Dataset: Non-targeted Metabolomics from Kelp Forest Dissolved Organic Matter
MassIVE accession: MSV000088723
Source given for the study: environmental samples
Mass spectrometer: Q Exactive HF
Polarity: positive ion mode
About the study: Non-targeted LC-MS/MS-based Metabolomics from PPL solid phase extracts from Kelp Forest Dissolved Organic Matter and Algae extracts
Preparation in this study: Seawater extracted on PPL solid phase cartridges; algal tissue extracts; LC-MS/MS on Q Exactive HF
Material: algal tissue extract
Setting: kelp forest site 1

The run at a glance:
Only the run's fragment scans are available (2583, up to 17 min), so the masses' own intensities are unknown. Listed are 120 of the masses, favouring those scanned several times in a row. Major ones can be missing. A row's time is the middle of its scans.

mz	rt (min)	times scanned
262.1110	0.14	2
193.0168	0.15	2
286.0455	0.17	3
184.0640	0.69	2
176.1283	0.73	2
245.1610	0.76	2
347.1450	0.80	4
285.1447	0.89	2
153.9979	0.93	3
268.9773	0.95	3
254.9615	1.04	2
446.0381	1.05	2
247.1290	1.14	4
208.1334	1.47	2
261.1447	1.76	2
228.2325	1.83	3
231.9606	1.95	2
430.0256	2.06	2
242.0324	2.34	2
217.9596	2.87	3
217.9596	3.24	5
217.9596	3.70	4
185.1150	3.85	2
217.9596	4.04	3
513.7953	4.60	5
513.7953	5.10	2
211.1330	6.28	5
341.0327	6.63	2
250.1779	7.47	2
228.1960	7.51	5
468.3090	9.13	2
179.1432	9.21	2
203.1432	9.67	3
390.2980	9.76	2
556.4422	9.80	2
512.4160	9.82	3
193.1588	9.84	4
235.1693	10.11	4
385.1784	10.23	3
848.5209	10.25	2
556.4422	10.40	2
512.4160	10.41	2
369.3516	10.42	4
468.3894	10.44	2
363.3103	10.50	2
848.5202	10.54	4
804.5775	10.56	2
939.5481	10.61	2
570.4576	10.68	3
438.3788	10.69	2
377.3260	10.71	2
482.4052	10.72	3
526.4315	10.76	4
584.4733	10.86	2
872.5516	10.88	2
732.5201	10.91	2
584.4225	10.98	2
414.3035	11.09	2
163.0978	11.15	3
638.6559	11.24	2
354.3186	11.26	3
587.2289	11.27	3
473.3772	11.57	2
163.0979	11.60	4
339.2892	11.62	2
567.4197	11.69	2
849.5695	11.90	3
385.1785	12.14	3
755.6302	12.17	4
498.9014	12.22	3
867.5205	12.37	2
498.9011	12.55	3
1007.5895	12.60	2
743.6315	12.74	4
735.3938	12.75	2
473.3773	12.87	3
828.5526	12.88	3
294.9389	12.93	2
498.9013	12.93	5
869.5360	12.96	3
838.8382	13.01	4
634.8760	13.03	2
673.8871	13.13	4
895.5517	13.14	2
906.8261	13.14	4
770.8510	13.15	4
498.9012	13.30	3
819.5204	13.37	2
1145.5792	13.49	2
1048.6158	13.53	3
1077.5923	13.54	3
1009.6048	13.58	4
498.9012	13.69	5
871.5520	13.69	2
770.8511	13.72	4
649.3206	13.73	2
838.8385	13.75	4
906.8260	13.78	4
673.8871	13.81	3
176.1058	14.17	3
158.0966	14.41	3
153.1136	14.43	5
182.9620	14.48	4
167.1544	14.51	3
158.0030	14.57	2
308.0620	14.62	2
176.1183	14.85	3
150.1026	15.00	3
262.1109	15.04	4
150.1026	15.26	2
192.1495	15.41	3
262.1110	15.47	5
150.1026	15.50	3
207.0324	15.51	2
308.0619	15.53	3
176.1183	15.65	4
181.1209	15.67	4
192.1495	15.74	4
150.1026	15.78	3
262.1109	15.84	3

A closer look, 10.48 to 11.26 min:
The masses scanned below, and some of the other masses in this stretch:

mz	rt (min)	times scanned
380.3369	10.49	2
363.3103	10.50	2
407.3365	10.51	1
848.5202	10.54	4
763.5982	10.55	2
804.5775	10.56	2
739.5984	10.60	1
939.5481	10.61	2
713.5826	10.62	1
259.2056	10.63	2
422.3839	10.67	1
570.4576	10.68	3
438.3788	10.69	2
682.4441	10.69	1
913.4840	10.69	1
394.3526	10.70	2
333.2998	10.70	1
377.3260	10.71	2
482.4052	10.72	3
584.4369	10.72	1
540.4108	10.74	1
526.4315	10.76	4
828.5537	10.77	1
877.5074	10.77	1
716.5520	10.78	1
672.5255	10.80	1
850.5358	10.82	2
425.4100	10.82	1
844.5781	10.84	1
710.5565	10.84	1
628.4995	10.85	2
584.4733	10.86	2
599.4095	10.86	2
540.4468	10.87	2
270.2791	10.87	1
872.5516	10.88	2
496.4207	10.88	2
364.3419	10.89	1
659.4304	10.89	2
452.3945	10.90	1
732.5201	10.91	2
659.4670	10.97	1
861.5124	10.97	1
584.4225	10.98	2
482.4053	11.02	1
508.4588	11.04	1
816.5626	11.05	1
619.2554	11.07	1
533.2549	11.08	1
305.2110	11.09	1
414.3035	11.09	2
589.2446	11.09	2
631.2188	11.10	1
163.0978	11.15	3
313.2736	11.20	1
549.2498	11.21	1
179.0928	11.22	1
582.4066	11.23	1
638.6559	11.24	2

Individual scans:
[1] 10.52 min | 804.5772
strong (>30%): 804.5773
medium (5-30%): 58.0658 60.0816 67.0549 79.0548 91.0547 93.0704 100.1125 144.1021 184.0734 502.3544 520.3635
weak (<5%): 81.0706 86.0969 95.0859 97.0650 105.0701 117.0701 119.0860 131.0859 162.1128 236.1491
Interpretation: [M+H]+ of DGTS 40:10, C50H77NO7 (rule-based lipid annotation). Sum composition; the individual chains are not resolved.
Fragment ions: 58.0658: C3H8N+; 67.0549: C5H7+; 79.0548: C6H7+; 81.0706: C6H9+; 91.0547: C7H7+; 93.0704: C7H9+; 95.0859: C7H11+; 97.0650: C6H9O+; 100.1125: C6H14N+; 105.0701: C8H9+; 117.0701: C9H9+; 119.0860: C9H11+; 131.0859: C10H11+; 144.1021: C7H14NO2+; 162.1128: C7H16NO3+; 236.1491: C10H22NO5+; 502.3544: C30H48NO5+; 520.3635: C30H50NO6+; 804.5773: C50H78NO7+ precursor

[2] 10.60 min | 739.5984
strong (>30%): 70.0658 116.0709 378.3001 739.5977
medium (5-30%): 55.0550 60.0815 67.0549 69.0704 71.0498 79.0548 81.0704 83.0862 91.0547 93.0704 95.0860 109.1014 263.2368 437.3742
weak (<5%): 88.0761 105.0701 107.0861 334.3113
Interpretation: Low-mass fragments fit 116.0709 C5H10NO2+, 109.1014 C8H13+, 95.0860 C7H11+, 93.0704 C7H9+, 91.0547 C7H7+, 83.0862 C6H11+, 81.0704 C6H9+, 79.0548 C6H7+, 71.0498 C4H7O+, 70.0658 C4H8N+, 69.0704 C5H9+, 67.0549 C5H7+, 60.0815 C3H10N+.

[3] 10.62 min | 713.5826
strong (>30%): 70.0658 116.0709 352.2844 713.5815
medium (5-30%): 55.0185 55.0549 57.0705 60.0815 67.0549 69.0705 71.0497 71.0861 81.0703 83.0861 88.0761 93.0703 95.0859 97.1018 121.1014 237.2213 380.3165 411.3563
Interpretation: Low-mass fragments fit 121.1014 C9H13+, 116.0709 C5H10NO2+, 97.1018 C7H13+, 95.0859 C7H11+, 93.0703 C7H9+, 88.0761 C4H10NO+, 83.0861 C6H11+, 81.0703 C6H9+, 71.0861 C5H11+, 71.0497 C4H7O+, 70.0658 C4H8N+, 69.0705 C5H9+, 67.0549 C5H7+, 60.0815 C3H10N+, 57.0705 C4H9+, 55.0549 C4H7+.

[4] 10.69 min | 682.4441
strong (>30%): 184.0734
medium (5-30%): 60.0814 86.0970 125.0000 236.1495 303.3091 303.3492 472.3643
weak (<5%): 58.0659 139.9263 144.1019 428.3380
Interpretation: Ion formula C37H65NO8P+; adduct and structure open.
Fragment ions: 58.0659: C3H8N+; 60.0814: C3H10N+; 86.0970: C5H12N+; 125.0000: C2H6O4P+; 144.1019: C7H14NO2+; 184.0734: C5H15NO4P+; 236.1495: C10H22NO5+; 428.3380: C24H46NO5+

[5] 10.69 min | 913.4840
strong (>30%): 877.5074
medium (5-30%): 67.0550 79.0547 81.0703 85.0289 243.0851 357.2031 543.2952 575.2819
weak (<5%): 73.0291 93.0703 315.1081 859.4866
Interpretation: Low-mass fragments fit 85.0289 C4H5O2+, 81.0703 C6H9+, 79.0547 C6H7+.

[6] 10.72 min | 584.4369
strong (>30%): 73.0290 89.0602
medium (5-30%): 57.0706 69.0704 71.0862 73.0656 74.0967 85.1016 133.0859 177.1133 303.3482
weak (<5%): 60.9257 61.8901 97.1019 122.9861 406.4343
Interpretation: Likely formula C29H58O10 ([M+NH4]+, ion C29H62NO10+). Class: Carboxylic acids and derivatives.
Ranked candidates for C29H58O10 [M+NH4]+: CCCCCCCCCCCC1OCC(COCCOCCOCCOCCOCCOCCOCCO)O1: 7%; CCCCCCCCCCCCOCCOCCOCCOCCOCCOCCOCCOCCOC=O (in silico): 6%; CCCCCCCCCCOCCOCCOCCOCCOCCOCCOCCOCCC(=O)OCC: 4%; other: 83%
Fragment ions: 57.0706: C4H9+; 69.0704: C5H9+; 71.0862: C5H11+; 73.0290: C3H5O2+; 73.0656: C4H9O+; 85.1016: C6H13+; 89.0602: C4H9O2+; 133.0859: C6H13O3+; 177.1133: C8H17O4+

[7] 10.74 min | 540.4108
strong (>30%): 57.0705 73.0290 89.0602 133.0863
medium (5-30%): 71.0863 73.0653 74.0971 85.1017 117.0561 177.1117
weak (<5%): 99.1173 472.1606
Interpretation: Ion formula C27H58NO9+; adduct and structure open.
Fragment ions: 57.0705: C4H9+; 71.0863: C5H11+; 73.0290: C3H5O2+; 73.0653: C4H9O+; 85.1017: C6H13+; 89.0602: C4H9O2+; 99.1173: C7H15+; 133.0863: C6H13O3+

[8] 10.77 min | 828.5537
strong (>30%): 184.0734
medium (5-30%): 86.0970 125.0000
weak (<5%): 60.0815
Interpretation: phosphatidylcholine; PC 40:9; C48H78NO8P; [M+H]+. Only the total of carbons and double bonds is known.
Fragment ions: 60.0815: C3H10N+; 86.0970: C5H12N+; 125.0000: C2H6O4P+; 184.0734: C5H15NO4P+

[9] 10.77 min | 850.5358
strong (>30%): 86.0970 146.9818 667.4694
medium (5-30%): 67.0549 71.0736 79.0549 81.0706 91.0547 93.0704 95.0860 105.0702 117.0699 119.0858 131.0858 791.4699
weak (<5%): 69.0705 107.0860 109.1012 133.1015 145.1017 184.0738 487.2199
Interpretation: Comes out with scan 8, and the two masses fit one molecule, C48H78NO8P, as [M+H]+ there and [M+Na]+ here. The ion is then C48H78NNaO8P+.
Fragment ions: 67.0549: C5H7+; 79.0549: C6H7+; 81.0706: C6H9+; 86.0970: C5H12N+; 91.0547: C7H7+; 93.0704: C7H9+; 95.0860: C7H11+; 105.0702: C8H9+; 117.0699: C9H9+; 119.0858: C9H11+; 131.0858: C10H11+; 146.9818: C2H5NaO4P+; 667.4694: C36H69NaO7P+ loss of C12H9NO

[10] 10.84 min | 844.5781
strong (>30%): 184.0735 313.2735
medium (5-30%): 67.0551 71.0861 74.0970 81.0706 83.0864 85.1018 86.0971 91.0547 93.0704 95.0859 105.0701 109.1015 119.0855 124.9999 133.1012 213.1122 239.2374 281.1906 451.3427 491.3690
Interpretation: Low-mass fragments fit 133.1012 C10H13+, 119.0855 C9H11+, 109.1015 C8H13+, 105.0701 C8H9+, 95.0859 C7H11+, 93.0704 C7H9+, 91.0547 C7H7+, 86.0971 C5H12N+, 85.1018 C6H13+, 81.0706 C6H9+, 74.0970 C4H12N+, 71.0861 C5H11+.

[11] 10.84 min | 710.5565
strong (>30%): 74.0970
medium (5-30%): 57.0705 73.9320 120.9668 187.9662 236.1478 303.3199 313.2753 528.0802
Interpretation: Best ion formula, uncertain: C41H76NO8+.
Fragment ions: 57.0705: C4H9+; 313.2753: C19H37O3+

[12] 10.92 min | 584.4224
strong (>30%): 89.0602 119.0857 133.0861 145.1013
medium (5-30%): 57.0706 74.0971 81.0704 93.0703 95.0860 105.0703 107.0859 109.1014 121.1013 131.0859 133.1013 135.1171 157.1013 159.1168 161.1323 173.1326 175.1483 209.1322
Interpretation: Low-mass fragments fit 173.1326 C13H17+, 157.1013 C12H13+, 145.1013 C11H13+, 135.1171 C10H15+, 133.1013 C10H13+, 133.0861 C6H13O3+, 131.0859 C10H11+, 121.1013 C9H13+, 119.0857 C9H11+, 109.1014 C8H13+, 107.0859 C8H11+, 105.0703 C8H9+, 95.0860 C7H11+, 93.0703 C7H9+, 89.0602 C4H9O2+, 81.0704 C6H9+, 74.0971 C4H12N+, 57.0706 C4H9+.

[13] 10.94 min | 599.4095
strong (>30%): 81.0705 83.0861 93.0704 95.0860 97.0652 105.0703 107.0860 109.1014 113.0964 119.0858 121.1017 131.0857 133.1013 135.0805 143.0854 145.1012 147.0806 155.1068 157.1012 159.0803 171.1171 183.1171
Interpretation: Ion formula C40H55O4+; adduct and structure open.
Fragment ions: 81.0705: C6H9+; 83.0861: C6H11+; 93.0704: C7H9+; 95.0860: C7H11+; 97.0652: C6H9O+; 105.0703: C8H9+; 107.0860: C8H11+; 109.1014: C8H13+; 113.0964: C7H13O+; 119.0858: C9H11+; 121.1017: C9H13+; 131.0857: C10H11+; 133.1013: C10H13+; 135.0805: C9H11O+; 143.0854: C11H11+; 145.1012: C11H13+; 147.0806: C10H11O+; 155.1068: C9H15O2+; 157.1012: C12H13+; 159.0803: C11H11O+; 171.1171: C13H15+; 183.1171: C14H15+

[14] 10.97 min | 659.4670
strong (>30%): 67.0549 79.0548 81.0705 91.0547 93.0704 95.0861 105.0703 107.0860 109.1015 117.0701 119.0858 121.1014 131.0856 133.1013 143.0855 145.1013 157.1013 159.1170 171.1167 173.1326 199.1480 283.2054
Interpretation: Low-mass fragments fit 173.1326 C13H17+, 159.1170 C12H15+, 157.1013 C12H13+, 145.1013 C11H13+, 143.0855 C11H11+, 133.1013 C10H13+, 131.0856 C10H11+, 121.1014 C9H13+, 119.0858 C9H11+, 117.0701 C9H9+, 109.1015 C8H13+, 107.0860 C8H11+, 105.0703 C8H9+, 95.0861 C7H11+, 93.0704 C7H9+, 91.0547 C7H7+, 81.0705 C6H9+, 79.0548 C6H7+, 67.0549 C5H7+.

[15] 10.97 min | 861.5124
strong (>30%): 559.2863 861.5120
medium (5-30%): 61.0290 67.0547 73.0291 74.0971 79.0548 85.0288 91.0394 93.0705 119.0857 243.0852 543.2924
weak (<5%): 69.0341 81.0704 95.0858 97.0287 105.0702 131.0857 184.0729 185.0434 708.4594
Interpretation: Low-mass fragments fit 131.0857 C10H11+, 119.0857 C9H11+, 105.0702 C8H9+, 97.0287 C5H5O2+, 95.0858 C7H11+, 93.0705 C7H9+, 91.0394 C3H7O3+, 85.0288 C4H5O2+, 81.0704 C6H9+, 79.0548 C6H7+, 74.0971 C4H12N+, 73.0291 C3H5O2+, 69.0341 C4H5O+, 67.0547 C5H7+, 61.0290 C2H5O2+.

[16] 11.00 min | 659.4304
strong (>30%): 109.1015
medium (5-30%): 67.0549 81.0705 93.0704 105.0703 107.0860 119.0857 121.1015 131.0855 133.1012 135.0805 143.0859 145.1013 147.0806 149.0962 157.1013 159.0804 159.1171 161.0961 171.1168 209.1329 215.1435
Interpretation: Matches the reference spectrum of Fucoxanthin. Formula C42H58O6, ion [M+H]+, structure CC(=O)OC1CC(C)(C)C(=C=CC(C)=CC=CC(C)=CC=CC=C(C)C=CC=C(C)C(=O)CC23OC2(C)CC(O)CC3(C)C)C(C)(O)C1. Regioisomers cannot be ruled out by MS2.
Fragment ions: 67.0549: C5H7+; 81.0705: C6H9+; 93.0704: C7H9+; 105.0703: C8H9+; 107.0860: C8H11+; 109.1015: C8H13+; 119.0857: C9H11+; 121.1015: C9H13+; 131.0855: C10H11+; 133.1012: C10H13+; 135.0805: C9H11O+; 143.0859: C11H11+; 145.1013: C11H13+; 147.0806: C10H11O+; 149.0962: C10H13O+; 157.1013: C12H13+; 159.0804: C11H11O+; 159.1171: C12H15+; 161.0961: C11H13O+; 171.1168: C13H15+; 209.1329: C16H17+; 215.1435: C15H19O+

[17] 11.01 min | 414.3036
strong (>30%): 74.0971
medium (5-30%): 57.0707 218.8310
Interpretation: Best ion formula, uncertain: C23H44NO3S+.
Fragment ions: 57.0707: C4H9+; 74.0971: C4H12N+

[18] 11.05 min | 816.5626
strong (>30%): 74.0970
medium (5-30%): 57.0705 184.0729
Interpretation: Low-mass fragments fit 74.0970 C4H12N+, 57.0705 C4H9+.

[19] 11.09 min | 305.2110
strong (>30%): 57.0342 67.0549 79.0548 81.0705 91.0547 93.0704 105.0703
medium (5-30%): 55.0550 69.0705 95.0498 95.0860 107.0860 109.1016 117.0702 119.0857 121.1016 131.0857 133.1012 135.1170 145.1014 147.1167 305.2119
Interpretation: Ion formula C19H29O3+; adduct and structure open.
Fragment ions: 55.0550: C4H7+; 57.0342: C3H5O+; 67.0549: C5H7+; 69.0705: C5H9+; 79.0548: C6H7+; 81.0705: C6H9+; 91.0547: C7H7+; 93.0704: C7H9+; 95.0498: C6H7O+; 95.0860: C7H11+; 105.0703: C8H9+; 107.0860: C8H11+ loss of C11H18O3; 109.1016: C8H13+ loss of C11H16O3; 117.0702: C9H9+ loss of C10H20O3; 119.0857: C9H11+ loss of C10H18O3; 121.1016: C9H13+ loss of C10H16O3; 131.0857: C10H11+ loss of C9H18O3; 133.1012: C10H13+ loss of C9H16O3; 135.1170: C10H15+ loss of C9H14O3; 145.1014: C11H13+ loss of C8H16O3; 147.1167: C11H15+ loss of C8H14O3; 305.2119: C19H29O3+ precursor

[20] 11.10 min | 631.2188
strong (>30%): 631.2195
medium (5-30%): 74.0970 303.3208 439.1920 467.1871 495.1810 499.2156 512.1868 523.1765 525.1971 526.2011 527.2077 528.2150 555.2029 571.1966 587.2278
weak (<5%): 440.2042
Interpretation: Likely formula C36H30N4O7 ([M+H]+, ion C36H31N4O7+).
Ranked candidates for C36H30N4O7 [M+H]+: C=CC1=C(C(=O)OC)c2cc3[nH]c(cc4nc(c5c6[nH]c(cc1n2)c(C)c6C(=O)C5C(=O)OC)C(C=CC(=O)O)=C4C)c(C)c3C=C: 24%; C=CC1=C(C(=O)OC)c2cc3[nH]c(cc4nc(c5c6[nH]c(cc1n2)c(C)c6C(=O)C5C(=O)O)C(C=CC(=O)OC)=C4C)c(C)c3C=C (in silico): 9%; C=CC1=C(C)C2=CC3=NC(=C4C5=NC(=C(C)C5=C(O)C4C(=O)OC)C=c4[nH]c(c(CC(=O)O)c4C=C)=CC1=N2)C(C=CC(=O)O)=C3C: 4%; other: 63%
Fragment ions: 74.0970: C4H12N+; 495.1810: C31H27O6+ loss of C5H4N4O; 512.1868: C34H26NO4+ loss of C2H5N3O3; 523.1765: C32H27O7+ loss of C4H4N4; 555.2029: C34H27N4O4+ loss of C2H4O3; 631.2195: C36H31N4O7+ precursor

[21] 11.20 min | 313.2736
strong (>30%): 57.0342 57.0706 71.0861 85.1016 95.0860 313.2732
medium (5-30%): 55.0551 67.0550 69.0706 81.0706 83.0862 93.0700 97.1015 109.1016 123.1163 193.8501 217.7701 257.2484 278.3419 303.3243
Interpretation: Probably MG 16:0, C19H38O4, as [M+H-H2O]+.
Fragment ions: 55.0551: C4H7+; 57.0342: C3H5O+; 57.0706: C4H9+; 67.0550: C5H7+; 69.0706: C5H9+; 71.0861: C5H11+; 81.0706: C6H9+; 83.0862: C6H11+; 85.1016: C6H13+; 93.0700: C7H9+; 95.0860: C7H11+; 97.1015: C7H13+; 109.1016: C8H13+; 123.1163: C9H15+ loss of C10H22O3; 257.2484: C16H33O2+ loss of C3H4O; 313.2732: C19H37O3+ precursor

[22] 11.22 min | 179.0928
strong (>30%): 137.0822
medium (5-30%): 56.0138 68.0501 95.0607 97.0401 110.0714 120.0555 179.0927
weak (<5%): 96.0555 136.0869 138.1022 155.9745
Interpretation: Best ion formula, uncertain: C8H11N4O+.
Fragment ions: 56.0138: C2H2NO+ loss of C6H9N3; 68.0501: C4H6N+ loss of C4H5N3O; 95.0607: C5H7N2+ loss of C3H4N2O; 97.0401: C4H5N2O+ loss of C4H6N2; 110.0714: C5H8N3+ loss of C3H3NO; 120.0555: C6H6N3+ loss of C2H5NO; 137.0822: C6H9N4+ loss of C2H2O; 179.0927: C8H11N4O+ precursor

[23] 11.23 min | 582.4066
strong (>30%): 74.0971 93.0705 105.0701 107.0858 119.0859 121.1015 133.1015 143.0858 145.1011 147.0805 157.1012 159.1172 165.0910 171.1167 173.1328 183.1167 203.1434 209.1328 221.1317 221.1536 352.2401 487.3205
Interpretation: Low-mass fragments fit 173.1328 C13H17+, 159.1172 C12H15+, 157.1012 C12H13+, 147.0805 C10H11O+, 143.0858 C11H11+, 133.1015 C10H13+, 121.1015 C9H13+, 119.0859 C9H11+, 107.0858 C8H11+, 105.0701 C8H9+, 93.0705 C7H9+, 74.0971 C4H12N+.

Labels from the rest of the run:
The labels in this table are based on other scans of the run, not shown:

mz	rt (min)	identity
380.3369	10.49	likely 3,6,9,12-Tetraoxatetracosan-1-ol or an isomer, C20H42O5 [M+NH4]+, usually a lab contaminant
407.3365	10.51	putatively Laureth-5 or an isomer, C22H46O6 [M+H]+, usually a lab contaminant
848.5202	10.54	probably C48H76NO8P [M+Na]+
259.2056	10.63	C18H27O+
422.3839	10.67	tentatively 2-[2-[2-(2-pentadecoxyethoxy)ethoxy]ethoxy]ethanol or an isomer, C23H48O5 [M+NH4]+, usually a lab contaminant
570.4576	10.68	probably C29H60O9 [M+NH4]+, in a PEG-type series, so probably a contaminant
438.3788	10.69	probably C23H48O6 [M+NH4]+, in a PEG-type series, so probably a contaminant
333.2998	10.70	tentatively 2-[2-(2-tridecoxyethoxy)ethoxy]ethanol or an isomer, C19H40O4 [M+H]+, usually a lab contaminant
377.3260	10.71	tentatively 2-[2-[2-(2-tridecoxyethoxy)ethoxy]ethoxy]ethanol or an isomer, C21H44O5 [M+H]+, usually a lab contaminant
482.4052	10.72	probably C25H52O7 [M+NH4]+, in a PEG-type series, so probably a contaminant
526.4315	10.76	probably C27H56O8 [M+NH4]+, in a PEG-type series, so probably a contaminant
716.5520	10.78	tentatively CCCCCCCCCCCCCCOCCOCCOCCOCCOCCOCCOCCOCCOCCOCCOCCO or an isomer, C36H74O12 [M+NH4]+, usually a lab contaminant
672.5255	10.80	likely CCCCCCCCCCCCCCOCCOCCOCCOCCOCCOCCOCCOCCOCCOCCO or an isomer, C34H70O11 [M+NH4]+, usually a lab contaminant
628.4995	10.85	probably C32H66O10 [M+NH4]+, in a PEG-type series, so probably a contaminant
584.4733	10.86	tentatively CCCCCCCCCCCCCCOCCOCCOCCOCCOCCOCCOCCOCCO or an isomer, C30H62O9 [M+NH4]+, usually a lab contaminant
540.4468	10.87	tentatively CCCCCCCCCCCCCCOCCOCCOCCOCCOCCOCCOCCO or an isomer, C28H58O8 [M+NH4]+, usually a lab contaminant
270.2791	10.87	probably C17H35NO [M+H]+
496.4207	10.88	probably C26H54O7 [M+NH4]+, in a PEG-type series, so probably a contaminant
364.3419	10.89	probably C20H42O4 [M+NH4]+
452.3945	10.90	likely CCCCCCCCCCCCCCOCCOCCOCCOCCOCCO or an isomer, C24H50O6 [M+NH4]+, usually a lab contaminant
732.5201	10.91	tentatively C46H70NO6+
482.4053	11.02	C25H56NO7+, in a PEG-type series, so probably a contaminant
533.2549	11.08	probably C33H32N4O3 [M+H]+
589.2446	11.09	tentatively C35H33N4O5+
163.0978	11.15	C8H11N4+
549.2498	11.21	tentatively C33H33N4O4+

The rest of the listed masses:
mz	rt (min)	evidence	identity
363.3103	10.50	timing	probably [M+H]+ of the molecule that gives 380.3369 (likely 3,6,9,12-Tetraoxatetracosan-1-ol or an isomer), usually a lab contaminant
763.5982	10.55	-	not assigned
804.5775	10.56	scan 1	DGTS 40:10, C50H77NO7 [M+H]+
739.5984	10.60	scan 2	not assigned
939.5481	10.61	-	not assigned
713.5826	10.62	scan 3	not assigned
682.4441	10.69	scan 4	C37H65NO8P+
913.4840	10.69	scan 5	not assigned
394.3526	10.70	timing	probably [M+NH4]+ of the molecule that gives 377.3260 (C21H44O5), usually a lab contaminant
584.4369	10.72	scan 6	probably C29H58O10 [M+NH4]+
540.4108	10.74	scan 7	C27H58NO9+
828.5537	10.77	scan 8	PC 40:9, C48H78NO8P [M+H]+
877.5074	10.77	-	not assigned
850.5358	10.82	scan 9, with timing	probably [M+Na]+ of the molecule that gives 828.5537 (PC 40:9)
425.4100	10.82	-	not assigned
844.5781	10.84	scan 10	not assigned
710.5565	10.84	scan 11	tentatively C41H76NO8+
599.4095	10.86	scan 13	C40H55O4+
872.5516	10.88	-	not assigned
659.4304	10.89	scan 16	putatively Fucoxanthin, C42H58O6 [M+H]+
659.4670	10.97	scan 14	not assigned
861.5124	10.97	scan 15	not assigned
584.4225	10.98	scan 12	not assigned
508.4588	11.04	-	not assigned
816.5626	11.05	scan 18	not assigned
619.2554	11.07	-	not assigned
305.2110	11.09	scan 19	C19H29O3+
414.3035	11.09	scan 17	tentatively C23H44NO3S+
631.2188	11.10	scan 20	probably C36H30N4O7 [M+H]+
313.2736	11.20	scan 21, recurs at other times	likely MG 16:0, C19H38O4 [M+H-H2O]+ (perhaps background, or a peak's tail)
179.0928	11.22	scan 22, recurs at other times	tentatively C8H11N4O+ (perhaps background, or a peak's tail)
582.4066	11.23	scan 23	not assigned
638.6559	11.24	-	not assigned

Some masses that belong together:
- At 10.49 min, 2 masses probably come from one molecule, likely 3,6,9,12-Tetraoxatetracosan-1-ol or an isomer (C20H42O5), usually a lab contaminant: 380.3369 [M+NH4]+ and 363.3103 [M+H]+.
- At 10.71 min, 2 masses probably come from one molecule, tentatively 2-[2-[2-(2-tridecoxyethoxy)ethoxy]ethoxy]ethanol or an isomer (C21H44O5), usually a lab contaminant: 377.3260 [M+H]+ and 394.3526 [M+NH4]+.
- At 10.77 min, 2 masses probably come from one molecule, PC 40:9 (C48H78NO8P): 828.5537 [M+H]+ and 850.5358 [M+Na]+.